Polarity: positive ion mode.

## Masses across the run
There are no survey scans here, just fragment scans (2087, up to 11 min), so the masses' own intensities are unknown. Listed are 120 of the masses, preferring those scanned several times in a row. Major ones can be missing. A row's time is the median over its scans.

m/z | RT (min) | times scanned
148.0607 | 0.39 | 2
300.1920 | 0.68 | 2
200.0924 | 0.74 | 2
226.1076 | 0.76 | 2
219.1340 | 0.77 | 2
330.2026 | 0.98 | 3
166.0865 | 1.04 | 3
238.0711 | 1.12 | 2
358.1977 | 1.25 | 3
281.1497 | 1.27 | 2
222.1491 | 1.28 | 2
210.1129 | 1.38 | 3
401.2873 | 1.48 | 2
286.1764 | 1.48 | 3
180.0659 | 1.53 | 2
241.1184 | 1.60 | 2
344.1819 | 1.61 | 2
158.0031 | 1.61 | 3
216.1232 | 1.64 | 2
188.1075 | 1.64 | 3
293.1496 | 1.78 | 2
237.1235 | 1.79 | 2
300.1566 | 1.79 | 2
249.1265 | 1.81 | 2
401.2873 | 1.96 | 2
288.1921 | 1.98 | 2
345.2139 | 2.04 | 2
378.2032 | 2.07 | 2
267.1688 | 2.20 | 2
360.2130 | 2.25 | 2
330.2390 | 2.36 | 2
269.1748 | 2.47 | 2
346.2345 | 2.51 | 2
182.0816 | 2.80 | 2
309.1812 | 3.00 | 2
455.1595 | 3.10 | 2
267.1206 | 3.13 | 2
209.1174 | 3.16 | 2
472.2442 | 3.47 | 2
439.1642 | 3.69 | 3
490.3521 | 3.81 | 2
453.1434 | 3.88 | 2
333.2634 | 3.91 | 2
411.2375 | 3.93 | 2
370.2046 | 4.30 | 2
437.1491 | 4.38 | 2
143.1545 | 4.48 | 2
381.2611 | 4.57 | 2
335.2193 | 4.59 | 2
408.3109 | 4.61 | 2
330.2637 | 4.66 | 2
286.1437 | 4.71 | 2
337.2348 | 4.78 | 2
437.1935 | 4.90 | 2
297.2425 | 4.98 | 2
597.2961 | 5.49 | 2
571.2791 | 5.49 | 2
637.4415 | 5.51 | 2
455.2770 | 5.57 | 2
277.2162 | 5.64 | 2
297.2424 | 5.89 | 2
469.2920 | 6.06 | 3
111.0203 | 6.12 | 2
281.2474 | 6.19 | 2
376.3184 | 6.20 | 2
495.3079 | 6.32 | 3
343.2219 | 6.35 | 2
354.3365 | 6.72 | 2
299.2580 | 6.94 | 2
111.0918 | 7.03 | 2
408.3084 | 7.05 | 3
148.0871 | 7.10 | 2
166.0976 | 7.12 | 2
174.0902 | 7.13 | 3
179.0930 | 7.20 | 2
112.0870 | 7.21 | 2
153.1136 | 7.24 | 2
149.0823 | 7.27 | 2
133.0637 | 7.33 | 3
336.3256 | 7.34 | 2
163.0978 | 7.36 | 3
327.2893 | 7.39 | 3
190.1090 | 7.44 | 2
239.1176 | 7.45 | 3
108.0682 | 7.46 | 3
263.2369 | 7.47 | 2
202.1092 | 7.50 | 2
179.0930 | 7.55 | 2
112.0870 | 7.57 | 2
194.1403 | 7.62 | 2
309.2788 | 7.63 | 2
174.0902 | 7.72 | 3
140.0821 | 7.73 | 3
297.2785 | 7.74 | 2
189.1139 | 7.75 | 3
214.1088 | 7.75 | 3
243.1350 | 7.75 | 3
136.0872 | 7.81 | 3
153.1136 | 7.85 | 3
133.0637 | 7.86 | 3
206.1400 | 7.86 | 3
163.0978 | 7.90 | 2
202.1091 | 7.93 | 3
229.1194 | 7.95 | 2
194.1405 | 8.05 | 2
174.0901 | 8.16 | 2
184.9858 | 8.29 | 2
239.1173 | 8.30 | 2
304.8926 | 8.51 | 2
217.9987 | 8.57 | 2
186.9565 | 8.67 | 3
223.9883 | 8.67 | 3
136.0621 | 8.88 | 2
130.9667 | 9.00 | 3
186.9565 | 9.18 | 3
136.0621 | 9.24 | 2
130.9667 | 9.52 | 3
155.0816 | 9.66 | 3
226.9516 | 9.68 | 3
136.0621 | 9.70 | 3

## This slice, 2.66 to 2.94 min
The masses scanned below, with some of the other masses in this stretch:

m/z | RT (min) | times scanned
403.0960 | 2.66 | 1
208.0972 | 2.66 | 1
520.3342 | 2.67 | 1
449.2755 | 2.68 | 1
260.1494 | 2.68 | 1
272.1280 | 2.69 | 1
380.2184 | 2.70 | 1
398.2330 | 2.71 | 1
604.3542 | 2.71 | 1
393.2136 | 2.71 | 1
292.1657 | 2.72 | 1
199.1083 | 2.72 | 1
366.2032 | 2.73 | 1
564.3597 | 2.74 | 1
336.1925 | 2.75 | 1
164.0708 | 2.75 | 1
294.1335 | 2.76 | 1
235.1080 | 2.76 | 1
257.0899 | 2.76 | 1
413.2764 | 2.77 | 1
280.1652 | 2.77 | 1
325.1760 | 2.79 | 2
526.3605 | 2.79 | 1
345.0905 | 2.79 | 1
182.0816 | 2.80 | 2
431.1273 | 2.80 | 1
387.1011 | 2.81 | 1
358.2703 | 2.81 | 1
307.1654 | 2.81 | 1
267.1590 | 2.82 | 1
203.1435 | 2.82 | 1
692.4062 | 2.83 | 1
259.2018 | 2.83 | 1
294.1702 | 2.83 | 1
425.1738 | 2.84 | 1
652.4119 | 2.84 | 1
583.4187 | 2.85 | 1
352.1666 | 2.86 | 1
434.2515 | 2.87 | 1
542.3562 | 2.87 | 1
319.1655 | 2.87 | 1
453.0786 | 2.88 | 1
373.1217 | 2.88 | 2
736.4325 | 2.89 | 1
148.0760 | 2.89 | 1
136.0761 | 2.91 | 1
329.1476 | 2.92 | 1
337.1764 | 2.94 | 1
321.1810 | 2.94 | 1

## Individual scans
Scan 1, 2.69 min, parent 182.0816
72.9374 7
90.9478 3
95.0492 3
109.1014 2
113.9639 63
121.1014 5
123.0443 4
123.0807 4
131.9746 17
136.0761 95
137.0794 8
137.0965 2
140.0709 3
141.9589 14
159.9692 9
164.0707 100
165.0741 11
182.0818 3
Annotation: C9H12NO3+; most likely C9H11NO3 as [M+H]+. No structure assigned. Confidence 0.90.
Fragment ions:
  m/z 182.0818 C9H12NO3+ precursor
  m/z 164.0707 C9H10NO2+
  m/z 136.0761 C8H10NO+
  m/z 123.0443 C7H7O2+

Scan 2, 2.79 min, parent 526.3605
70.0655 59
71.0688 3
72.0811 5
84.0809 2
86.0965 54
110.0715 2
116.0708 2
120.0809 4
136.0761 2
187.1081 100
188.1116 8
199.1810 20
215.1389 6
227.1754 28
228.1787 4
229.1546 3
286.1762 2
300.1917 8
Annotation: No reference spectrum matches. No confident formula. Fragments with one fitting formula: 86.0965 C5H12N+, 72.0811 C4H10N+, 70.0655 C4H8N+. Commonly read as 86.0965 (leucine or isoleucine immonium), 70.0655 (proline immonium), though other structures fit.

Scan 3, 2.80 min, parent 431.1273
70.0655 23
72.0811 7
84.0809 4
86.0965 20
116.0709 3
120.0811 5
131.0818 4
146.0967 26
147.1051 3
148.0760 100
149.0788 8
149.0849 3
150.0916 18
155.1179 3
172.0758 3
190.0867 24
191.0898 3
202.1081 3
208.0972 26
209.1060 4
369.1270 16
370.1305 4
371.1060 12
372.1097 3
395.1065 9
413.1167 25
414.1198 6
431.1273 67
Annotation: Best ion formula, uncertain: C21H23N2O6S+. Confidence 0.74.
Fragment ions:
  m/z 431.1273 C21H23N2O6S+ precursor
  m/z 413.1167 C21H21N2O5S+
  m/z 395.1065 C21H19N2O4S+
  m/z 371.1060 C19H19N2O4S+
  m/z 369.1270 C20H21N2O3S+
  m/z 208.0972 C11H14NO3+
  m/z 190.0867 C11H12NO2+
  m/z 150.0916 C9H12NO+
  m/z 148.0760 C9H10NO+
  m/z 146.0967 C10H12N+
  m/z 120.0811 C8H10N+
  m/z 86.0965 C5H12N+
  m/z 84.0809 C5H10N+
  m/z 72.0811 C4H10N+
  m/z 70.0655 C4H8N+

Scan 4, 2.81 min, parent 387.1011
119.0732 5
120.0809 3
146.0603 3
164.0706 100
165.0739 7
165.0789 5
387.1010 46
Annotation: Tentatively O=C(O)Cc1ccc(CCOc2ccc(CC3SC(=O)NC3=O)cc2)nc1 (C19H18N2O5S, [M+H]+). Confidence 0.65. Class: Phenol ethers.
Fragment ions:
  m/z 387.1010 C19H19N2O5S+ precursor
  m/z 164.0706 C9H10NO2+
Candidates for C19H18N2O5S [M+H]+, with the chance of each:
  O=C(O)Cc1ccc(CCOc2ccc(CC3SC(=O)NC3=O)cc2)nc1 (0.65)
  none of these (0.35)

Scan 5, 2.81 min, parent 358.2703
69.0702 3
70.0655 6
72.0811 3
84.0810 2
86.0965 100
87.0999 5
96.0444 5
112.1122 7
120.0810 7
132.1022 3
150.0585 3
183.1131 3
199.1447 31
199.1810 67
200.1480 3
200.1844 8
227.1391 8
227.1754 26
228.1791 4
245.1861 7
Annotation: C18H36N3O4+; most likely C18H35N3O4 as [M+H]+. No structure assigned. Confidence 0.95.
Fragment ions:
  m/z 245.1861 C12H25N2O3+
  m/z 227.1754 C12H23N2O2+
  m/z 227.1391 C11H19N2O3+
  m/z 199.1810 C11H23N2O+
  m/z 199.1447 C10H19N2O2+
  m/z 120.0810 C8H10N+
  m/z 112.1122 C7H14N+
  m/z 96.0444 C5H6NO+
  m/z 86.0965 C5H12N+
  m/z 70.0655 C4H8N+
Candidates for C18H35N3O4 [M+H]+, with the chance of each:
  Leu-leu-leu, CC(C)CC(N)C(=O)NC(CC(C)C)C(=O)NC(CC(C)C)C(=O)O (0.15)
  Ile-Ile-Ile, CCC(C)C(N)C(=O)NC(C(=O)NC(C(=O)O)C(C)CC)C(C)CC (0.04)
  none of these (0.81)

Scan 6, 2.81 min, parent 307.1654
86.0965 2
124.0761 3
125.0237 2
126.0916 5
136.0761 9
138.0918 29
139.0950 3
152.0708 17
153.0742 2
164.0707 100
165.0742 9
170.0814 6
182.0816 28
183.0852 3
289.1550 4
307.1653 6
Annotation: The ion is C16H23N2O4+. Confidence 0.99.
Fragment ions:
  m/z 307.1653 C16H23N2O4+ precursor
  m/z 182.0816 C9H12NO3+
  m/z 170.0814 C8H12NO3+
  m/z 164.0707 C9H10NO2+
  m/z 152.0708 C8H10NO2+
  m/z 138.0918 C8H12NO+
  m/z 136.0761 C8H10NO+
  m/z 126.0916 C7H12NO+

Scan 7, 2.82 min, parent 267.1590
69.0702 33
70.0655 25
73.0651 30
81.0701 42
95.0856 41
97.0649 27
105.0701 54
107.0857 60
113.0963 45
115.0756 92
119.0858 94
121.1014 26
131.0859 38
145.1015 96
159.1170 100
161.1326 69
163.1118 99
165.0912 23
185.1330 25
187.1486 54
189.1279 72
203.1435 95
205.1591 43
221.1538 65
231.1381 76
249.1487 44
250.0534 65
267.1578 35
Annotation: The ion is best explained as C15H23O4+.
Fragment ions:
  m/z 267.1578 C15H23O4+ precursor
  m/z 249.1487 C15H21O3+
  m/z 231.1381 C15H19O2+
  m/z 221.1538 C14H21O2+
  m/z 205.1591 C14H21O+
  m/z 203.1435 C14H19O+
  m/z 189.1279 C13H17O+
  m/z 187.1486 C14H19+
  m/z 185.1330 C14H17+
  m/z 165.0912 C10H13O2+
  m/z 163.1118 C11H15O+
  m/z 161.1326 C12H17+
  m/z 159.1170 C12H15+
  m/z 145.1015 C11H13+
  m/z 131.0859 C10H11+
  m/z 121.1014 C9H13+
  m/z 119.0858 C9H11+
  m/z 115.0756 C6H11O2+
  m/z 113.0963 C7H13O+
  m/z 107.0857 C8H11+
  m/z 105.0701 C8H9+
  m/z 97.0649 C6H9O+
  m/z 95.0856 C7H11+
  m/z 81.0701 C6H9+
  m/z 73.0651 C4H9O+
  m/z 69.0702 C5H9+

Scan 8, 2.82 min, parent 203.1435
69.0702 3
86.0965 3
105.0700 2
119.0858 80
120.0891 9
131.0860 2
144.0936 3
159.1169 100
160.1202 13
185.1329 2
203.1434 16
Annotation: The ion is C14H19O+. Confidence 0.99.
Fragment ions:
  m/z 203.1434 C14H19O+ precursor
  m/z 159.1169 C12H15+
  m/z 119.0858 C9H11+

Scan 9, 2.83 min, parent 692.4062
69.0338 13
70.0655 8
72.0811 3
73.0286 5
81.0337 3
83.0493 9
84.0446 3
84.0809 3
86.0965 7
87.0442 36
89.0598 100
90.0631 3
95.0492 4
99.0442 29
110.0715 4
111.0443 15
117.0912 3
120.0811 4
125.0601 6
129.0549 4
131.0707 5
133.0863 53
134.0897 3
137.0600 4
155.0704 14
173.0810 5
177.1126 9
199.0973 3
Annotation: C30H62NO16+; most likely C30H58O16 as [M+NH4]+. No structure assigned. Confidence 0.96.
Fragment ions:
  m/z 177.1126 C8H17O4+
  m/z 173.0810 C8H13O4+
  m/z 155.0704 C8H11O3+
  m/z 137.0600 C8H9O2+
  m/z 133.0863 C6H13O3+
  m/z 131.0707 C6H11O3+
  m/z 129.0549 C6H9O3+
  m/z 125.0601 C7H9O2+
  m/z 111.0443 C6H7O2+
  m/z 99.0442 C5H7O2+
  m/z 89.0598 C4H9O2+
  m/z 87.0442 C4H7O2+
  m/z 83.0493 C5H7O+
  m/z 73.0286 C3H5O2+
  m/z 69.0338 C4H5O+

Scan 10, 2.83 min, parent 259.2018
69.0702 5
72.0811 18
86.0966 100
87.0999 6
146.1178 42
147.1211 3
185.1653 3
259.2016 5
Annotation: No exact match. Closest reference: H-Leu-Ile-OH, CCC(C)C(NC(=O)C(N)CC(C)C)C(=O)O ([M+H]+ 245.1860), shifted by +14.0157 (+CH2). So [M+H]+ of C13H26N2O3. Reads as one more CH2 (methylated form or homolog).
Fragment ions:
  m/z 259.2016 C13H27N2O3+ precursor
  m/z 185.1653 C10H21N2O+
  m/z 146.1178 C7H16NO2+
  m/z 86.0966 C5H12N+
  m/z 72.0811 C4H10N+
  m/z 69.0702 C5H9+

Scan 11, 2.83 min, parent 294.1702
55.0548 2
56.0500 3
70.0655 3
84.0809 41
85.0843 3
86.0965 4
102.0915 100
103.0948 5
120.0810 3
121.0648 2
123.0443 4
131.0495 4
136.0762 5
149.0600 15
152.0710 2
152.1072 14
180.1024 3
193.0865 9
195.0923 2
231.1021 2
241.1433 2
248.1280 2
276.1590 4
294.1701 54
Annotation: The ion is C16H24NO4+. Confidence 1.00.
Fragment ions:
  m/z 294.1701 C16H24NO4+ precursor
  m/z 276.1590 C16H22NO3+
  m/z 193.0865 C11H13O3+
  m/z 152.1072 C9H14NO+
  m/z 149.0600 C9H9O2+
  m/z 136.0762 C8H10NO+
  m/z 131.0495 C9H7O+
  m/z 102.0915 C5H12NO+
  m/z 86.0965 C5H12N+
  m/z 84.0809 C5H10N+

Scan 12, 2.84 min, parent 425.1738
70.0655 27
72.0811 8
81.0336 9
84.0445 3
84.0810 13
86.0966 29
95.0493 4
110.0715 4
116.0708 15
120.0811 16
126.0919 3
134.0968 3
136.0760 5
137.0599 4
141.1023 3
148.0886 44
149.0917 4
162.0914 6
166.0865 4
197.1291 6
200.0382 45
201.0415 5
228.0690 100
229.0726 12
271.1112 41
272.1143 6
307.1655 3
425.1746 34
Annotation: C20H29N2O6S+; most likely C20H28N2O6S as [M+H]+. No structure assigned. Confidence 0.96. Class: Benzene and substituted derivatives.
Fragment ions:
  m/z 425.1746 C20H29N2O6S+ precursor
  m/z 271.1112 C12H19N2O3S+
  m/z 228.0690 C10H14NO3S+
  m/z 200.0382 C8H10NO3S+
  m/z 197.1291 C10H17N2O2+
  m/z 166.0865 C9H12NO2+
  m/z 162.0914 C10H12NO+
  m/z 148.0886 C10H12O+•
  m/z 137.0599 C8H9O2+
  m/z 136.0760 C8H10NO+
  m/z 120.0811 C8H10N+
  m/z 116.0708 C5H10NO2+
  m/z 86.0966 C5H12N+
  m/z 84.0810 C5H10N+
  m/z 81.0336 C5H5O+
  m/z 72.0811 C4H10N+
  m/z 70.0655 C4H8N+
Candidates for C20H28N2O6S [M+H]+, with the chance of each:
  CCOc1ccc(O)cc1OCCNC(C)Cc1ccc(OC)c(S(N)(=O)=O)c1 (0.21)
  CCOc1cc(O)ccc1OCCNC(C)Cc1ccc(OC)c(S(N)(=O)=O)c1 (0.15)
  none of these (0.64)

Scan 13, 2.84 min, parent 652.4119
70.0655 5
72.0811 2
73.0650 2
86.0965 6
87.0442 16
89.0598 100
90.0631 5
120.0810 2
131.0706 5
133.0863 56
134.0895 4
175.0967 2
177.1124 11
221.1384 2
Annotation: Best ion formula, uncertain: C28H62NO15+. Confidence 0.90. Class: Organooxygen compounds.
Fragment ions:
  m/z 177.1124 C8H17O4+
  m/z 133.0863 C6H13O3+
  m/z 131.0706 C6H11O3+
  m/z 89.0598 C4H9O2+
  m/z 87.0442 C4H7O2+

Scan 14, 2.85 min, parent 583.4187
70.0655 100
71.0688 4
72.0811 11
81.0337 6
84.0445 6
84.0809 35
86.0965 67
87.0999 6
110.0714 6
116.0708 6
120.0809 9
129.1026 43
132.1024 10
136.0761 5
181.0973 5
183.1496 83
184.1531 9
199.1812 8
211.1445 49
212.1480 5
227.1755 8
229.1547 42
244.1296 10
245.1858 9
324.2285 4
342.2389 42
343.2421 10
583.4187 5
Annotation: C29H55N6O6+; most likely C29H54N6O6 as [M+H]+. No structure assigned. Confidence 0.98.
Fragment ions:
  m/z 583.4187 C29H55N6O6+ precursor
  m/z 342.2389 C17H32N3O4+
  m/z 324.2285 C17H30N3O3+
  m/z 245.1858 C12H25N2O3+
  m/z 244.1296 C10H18N3O4+
  m/z 229.1547 C11H21N2O3+
  m/z 227.1755 C12H23N2O2+
  m/z 211.1445 C11H19N2O2+
  m/z 199.1812 C11H23N2O+
  m/z 183.1496 C10H19N2O+
  m/z 181.0973 C9H13N2O2+
  m/z 136.0761 C8H10NO+
  m/z 132.1024 C6H14NO2+
  m/z 129.1026 C6H13N2O+
  m/z 120.0809 C8H10N+
  m/z 116.0708 C5H10NO2+
  m/z 110.0714 C5H8N3+
  m/z 86.0965 C5H12N+
  m/z 84.0809 C5H10N+
  m/z 84.0445 C4H6NO+
  m/z 81.0337 C5H5O+
  m/z 72.0811 C4H10N+
  m/z 70.0655 C4H8N+

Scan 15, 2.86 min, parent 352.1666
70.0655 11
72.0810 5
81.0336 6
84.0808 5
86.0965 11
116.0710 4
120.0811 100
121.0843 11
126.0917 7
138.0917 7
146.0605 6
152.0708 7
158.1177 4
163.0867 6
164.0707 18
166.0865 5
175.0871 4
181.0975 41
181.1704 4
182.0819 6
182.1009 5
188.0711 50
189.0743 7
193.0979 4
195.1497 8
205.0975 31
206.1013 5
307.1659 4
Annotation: Level 4: C17H22FN3O4 | [M+H]+.
Fragment ions:
  m/z 307.1659 C16H23N2O4+
  m/z 205.0975 C11H13N2O2+
  m/z 181.1704 C11H21N2+
  m/z 181.0975 C9H13N2O2+
  m/z 166.0865 C9H12NO2+
  m/z 164.0707 C9H10NO2+
  m/z 163.0867 C9H11N2O+
  m/z 158.1177 C8H16NO2+
  m/z 152.0708 C8H10NO2+
  m/z 126.0917 C7H12NO+
  m/z 120.0811 C8H10N+
  m/z 116.0710 C5H10NO2+
  m/z 86.0965 C5H12N+
  m/z 84.0808 C5H10N+
  m/z 81.0336 C5H5O+
  m/z 72.0810 C4H10N+
  m/z 70.0655 C4H8N+

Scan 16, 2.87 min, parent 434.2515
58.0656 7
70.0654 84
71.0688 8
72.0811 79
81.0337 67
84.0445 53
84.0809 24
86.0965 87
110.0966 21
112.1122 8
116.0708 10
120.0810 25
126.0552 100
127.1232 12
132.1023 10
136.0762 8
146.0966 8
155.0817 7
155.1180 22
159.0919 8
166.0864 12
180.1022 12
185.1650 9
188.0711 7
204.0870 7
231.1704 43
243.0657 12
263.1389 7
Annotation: C19H36N3O8+; most likely C19H35N3O8 as [M+H]+. No structure assigned. Confidence 0.83.
Fragment ions:
  m/z 231.1704 C11H23N2O3+
  m/z 204.0870 C8H14NO5+
  m/z 188.0711 C11H10NO2+
  m/z 185.1650 C10H21N2O+
  m/z 180.1022 C10H14NO2+
  m/z 166.0864 C9H12NO2+
  m/z 159.0919 C10H11N2+
  m/z 155.1180 C8H15N2O+
  m/z 155.0817 C7H11N2O2+
  m/z 146.0966 C10H12N+
  m/z 136.0762 C8H10NO+
  m/z 132.1023 C6H14NO2+
  m/z 127.1232 C7H15N2+
  m/z 126.0552 C6H8NO2+
  m/z 120.0810 C8H10N+
  m/z 116.0708 C5H10NO2+
  m/z 112.1122 C7H14N+
  m/z 110.0966 C7H12N+
  m/z 86.0965 C5H12N+
  m/z 84.0809 C5H10N+
  m/z 84.0445 C4H6NO+
  m/z 81.0337 C5H5O+
  m/z 72.0811 C4H10N+
  m/z 70.0654 C4H8N+
  m/z 58.0656 C3H8N+

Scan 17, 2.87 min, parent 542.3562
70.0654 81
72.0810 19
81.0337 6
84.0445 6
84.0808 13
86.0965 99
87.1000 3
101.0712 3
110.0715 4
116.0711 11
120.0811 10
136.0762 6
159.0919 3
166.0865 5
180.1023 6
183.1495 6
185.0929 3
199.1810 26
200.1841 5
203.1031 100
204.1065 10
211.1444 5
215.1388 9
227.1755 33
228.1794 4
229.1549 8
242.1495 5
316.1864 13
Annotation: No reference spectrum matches. No confident formula. Fragments with one fitting formula: 136.0762 C8H10NO+, 120.0811 C8H10N+, 116.0711 C5H10NO2+, 86.0965 C5H12N+, 84.0808 C5H10N+, 84.0445 C4H6NO+, 81.0337 C5H5O+, 72.0810 C4H10N+, 70.0654 C4H8N+. Commonly read as 86.0965 (leucine or isoleucine immonium), 70.0654 (proline immonium), though other structures fit.

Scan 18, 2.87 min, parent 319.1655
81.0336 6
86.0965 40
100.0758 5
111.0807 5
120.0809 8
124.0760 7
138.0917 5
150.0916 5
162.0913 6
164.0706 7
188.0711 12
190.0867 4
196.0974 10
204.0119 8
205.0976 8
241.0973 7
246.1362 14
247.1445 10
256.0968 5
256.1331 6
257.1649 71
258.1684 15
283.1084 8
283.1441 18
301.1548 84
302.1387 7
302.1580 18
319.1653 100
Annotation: C17H23N2O4+; most likely C17H22N2O4 as [M+H]+. No structure assigned. Confidence 0.89.
Fragment ions:
  m/z 319.1653 C17H23N2O4+ precursor
  m/z 302.1387 C17H20NO4+
  m/z 301.1548 C17H21N2O3+
  m/z 283.1441 C17H19N2O2+
  m/z 257.1649 C16H21N2O+
  m/z 256.1331 C16H18NO2+
  m/z 256.0968 C15H14NO3+
  m/z 247.1445 C14H19N2O2+
  m/z 246.1362 C14H18N2O2+•
  m/z 241.0973 C14H13N2O2+
  m/z 205.0976 C11H13N2O2+
  m/z 196.0974 C10H14NO3+
  m/z 190.0867 C11H12NO2+
  m/z 188.0711 C11H10NO2+
  m/z 164.0706 C9H10NO2+
  m/z 162.0913 C10H12NO+
  m/z 150.0916 C9H12NO+
  m/z 138.0917 C8H12NO+
  m/z 124.0760 C7H10NO+
  m/z 120.0809 C8H10N+
  m/z 111.0807 C7H11O+
  m/z 100.0758 C5H10NO+
  m/z 86.0965 C5H12N+
  m/z 81.0336 C5H5O+

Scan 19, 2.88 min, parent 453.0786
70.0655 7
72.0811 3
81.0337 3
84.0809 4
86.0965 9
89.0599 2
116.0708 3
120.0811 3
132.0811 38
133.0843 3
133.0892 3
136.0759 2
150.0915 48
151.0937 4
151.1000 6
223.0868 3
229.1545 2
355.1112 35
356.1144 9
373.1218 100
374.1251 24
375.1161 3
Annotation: Best ion formula, uncertain: C19H21N2O7S2+. Confidence 0.69. Class: Phenol ethers.
Fragment ions:
  m/z 373.1218 C19H21N2O4S+
  m/z 355.1112 C19H19N2O3S+
  m/z 150.0915 C9H12NO+
  m/z 132.0811 C9H10N+
  m/z 86.0965 C5H12N+
  m/z 70.0655 C4H8N+
Candidates for C19H20N2O7S2 [M+H]+, with the chance of each:
  CCc1ccc(C(COc2ccc(CC3SC(=O)NC3=O)cc2)OS(=O)(=O)O)nc1 (in silico) (0.05)
  CC(OS(=O)(=O)O)c1ccc(CCOc2ccc(CC3SC(=O)NC3=O)cc2)nc1 (in silico) (0.05)
  none of these (0.90)

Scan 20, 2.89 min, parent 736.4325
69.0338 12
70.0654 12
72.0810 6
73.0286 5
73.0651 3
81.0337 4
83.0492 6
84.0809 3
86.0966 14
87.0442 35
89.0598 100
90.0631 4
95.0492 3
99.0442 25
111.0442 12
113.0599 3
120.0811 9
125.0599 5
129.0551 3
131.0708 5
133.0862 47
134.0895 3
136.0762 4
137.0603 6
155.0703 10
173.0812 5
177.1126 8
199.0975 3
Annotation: C32H66NO17+; most likely C32H62O17 as [M+NH4]+. No structure assigned. Confidence 0.86.
Fragment ions:
  m/z 177.1126 C8H17O4+
  m/z 173.0812 C8H13O4+
  m/z 155.0703 C8H11O3+
  m/z 137.0603 C8H9O2+
  m/z 133.0862 C6H13O3+
  m/z 131.0708 C6H11O3+
  m/z 125.0599 C7H9O2+
  m/z 111.0442 C6H7O2+
  m/z 99.0442 C5H7O2+
  m/z 89.0598 C4H9O2+
  m/z 87.0442 C4H7O2+
  m/z 83.0492 C5H7O+
  m/z 73.0286 C3H5O2+
  m/z 69.0338 C4H5O+
Candidates for C32H62O17 [M+NH4]+, with the chance of each:
  OCCOCCOCCOCCOCCOCCOCCOC1COC2C(OCCOCCOCCOCCOCCOCCO)COC12 (in silico) (0.12)
  none of these (0.88)

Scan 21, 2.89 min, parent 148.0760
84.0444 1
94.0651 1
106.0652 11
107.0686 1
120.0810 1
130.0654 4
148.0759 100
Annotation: The ion is C9H10NO+. Confidence 1.00.
Fragment ions:
  m/z 148.0759 C9H10NO+ precursor
  m/z 130.0654 C9H8N+
  m/z 120.0810 C8H10N+
  m/z 106.0652 C7H8N+
  m/z 94.0651 C6H8N+
  m/z 84.0444 C4H6NO+

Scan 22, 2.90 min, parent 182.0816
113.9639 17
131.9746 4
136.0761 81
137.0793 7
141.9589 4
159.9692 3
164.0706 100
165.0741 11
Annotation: C9H12NO3+; most likely C9H11NO3 as [M+H]+. No structure assigned. Confidence 0.90.
Fragment ions:
  m/z 164.0706 C9H10NO2+
  m/z 136.0761 C8H10NO+

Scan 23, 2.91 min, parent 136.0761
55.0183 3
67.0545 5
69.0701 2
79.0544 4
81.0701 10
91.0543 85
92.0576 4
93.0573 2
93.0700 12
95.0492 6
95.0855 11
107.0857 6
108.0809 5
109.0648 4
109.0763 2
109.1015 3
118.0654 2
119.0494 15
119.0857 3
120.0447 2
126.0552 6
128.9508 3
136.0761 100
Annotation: The ion is C8H10NO+. Confidence 1.00.
Fragment ions:
  m/z 136.0761 C8H10NO+ precursor
  m/z 119.0494 C8H7O+
  m/z 109.0648 C7H9O+
  m/z 108.0809 C7H10N+
  m/z 95.0492 C6H7O+
  m/z 93.0700 C7H9+
  m/z 91.0543 C7H7+
  m/z 81.0701 C6H9+
  m/z 79.0544 C6H7+
  m/z 67.0545 C5H7+

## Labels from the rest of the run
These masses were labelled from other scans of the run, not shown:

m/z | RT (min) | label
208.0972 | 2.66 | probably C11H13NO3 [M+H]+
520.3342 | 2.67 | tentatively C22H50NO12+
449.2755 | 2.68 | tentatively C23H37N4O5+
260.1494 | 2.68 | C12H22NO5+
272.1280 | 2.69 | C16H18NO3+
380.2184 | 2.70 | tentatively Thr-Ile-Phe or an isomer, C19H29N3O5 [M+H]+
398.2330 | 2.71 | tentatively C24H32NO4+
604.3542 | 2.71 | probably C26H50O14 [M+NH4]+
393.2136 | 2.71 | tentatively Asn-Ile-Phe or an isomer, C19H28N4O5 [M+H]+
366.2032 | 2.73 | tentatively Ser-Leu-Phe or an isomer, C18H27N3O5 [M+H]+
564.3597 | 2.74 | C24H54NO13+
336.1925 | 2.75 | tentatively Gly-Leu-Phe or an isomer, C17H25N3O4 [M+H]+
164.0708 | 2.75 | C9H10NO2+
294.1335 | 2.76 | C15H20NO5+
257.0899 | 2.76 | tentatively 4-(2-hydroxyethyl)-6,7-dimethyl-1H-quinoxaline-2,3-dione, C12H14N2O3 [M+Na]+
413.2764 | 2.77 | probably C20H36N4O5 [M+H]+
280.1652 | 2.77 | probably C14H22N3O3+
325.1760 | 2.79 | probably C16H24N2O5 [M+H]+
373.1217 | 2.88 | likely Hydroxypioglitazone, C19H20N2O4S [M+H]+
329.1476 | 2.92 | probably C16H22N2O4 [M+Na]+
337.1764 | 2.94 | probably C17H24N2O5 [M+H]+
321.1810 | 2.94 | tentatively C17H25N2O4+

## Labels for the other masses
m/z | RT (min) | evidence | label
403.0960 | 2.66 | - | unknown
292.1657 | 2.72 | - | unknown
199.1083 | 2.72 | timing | probably [M+NH4]+ of the molecule that gives 182.0816 (C9H11NO3)
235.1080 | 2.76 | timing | probably [M+H]+ of the molecule that gives 257.0899 (C12H14N2O3)
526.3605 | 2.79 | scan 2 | unknown
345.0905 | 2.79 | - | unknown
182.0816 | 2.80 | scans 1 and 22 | probably C9H11NO3 [M+H]+
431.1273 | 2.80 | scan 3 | tentatively C21H23N2O6S+
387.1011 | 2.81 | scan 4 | tentatively O=C(O)Cc1ccc(CCOc2ccc(CC3SC(=O)NC3=O)cc2)nc1, C19H18N2O5S [M+H]+
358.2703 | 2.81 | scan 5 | probably C18H35N3O4 [M+H]+
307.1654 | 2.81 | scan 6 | C16H23N2O4+
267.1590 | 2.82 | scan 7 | C15H23O4+
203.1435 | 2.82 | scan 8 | C14H19O+
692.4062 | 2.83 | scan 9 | probably C30H58O16 [M+NH4]+
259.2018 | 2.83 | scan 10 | probably C13H26N2O3 [M+H]+
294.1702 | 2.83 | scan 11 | C16H24NO4+
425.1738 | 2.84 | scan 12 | probably C20H28N2O6S [M+H]+
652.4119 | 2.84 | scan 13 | tentatively C28H62NO15+
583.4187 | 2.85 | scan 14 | probably C29H54N6O6 [M+H]+
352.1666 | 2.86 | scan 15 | probably C17H22FN3O4 [M+H]+
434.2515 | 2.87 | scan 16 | probably C19H35N3O8 [M+H]+
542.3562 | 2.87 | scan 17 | unknown
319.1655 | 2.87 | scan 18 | probably C17H22N2O4 [M+H]+
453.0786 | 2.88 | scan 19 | tentatively C19H21N2O7S2+
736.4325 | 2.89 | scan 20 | probably C32H62O17 [M+NH4]+
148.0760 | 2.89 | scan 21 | C9H10NO+
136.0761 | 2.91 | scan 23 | C8H10NO+

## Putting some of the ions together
- At 2.76 min, 2 masses probably come from one molecule, tentatively 4-(2-hydroxyethyl)-6,7-dimethyl-1H-quinoxaline-2,3-dione (C12H14N2O3): 257.0899 [M+Na]+ and 235.1080 [M+H]+.
- At 2.80 min, 2 masses probably come from one molecule, C9H11NO3: 182.0816 [M+H]+ and 199.1083 [M+NH4]+.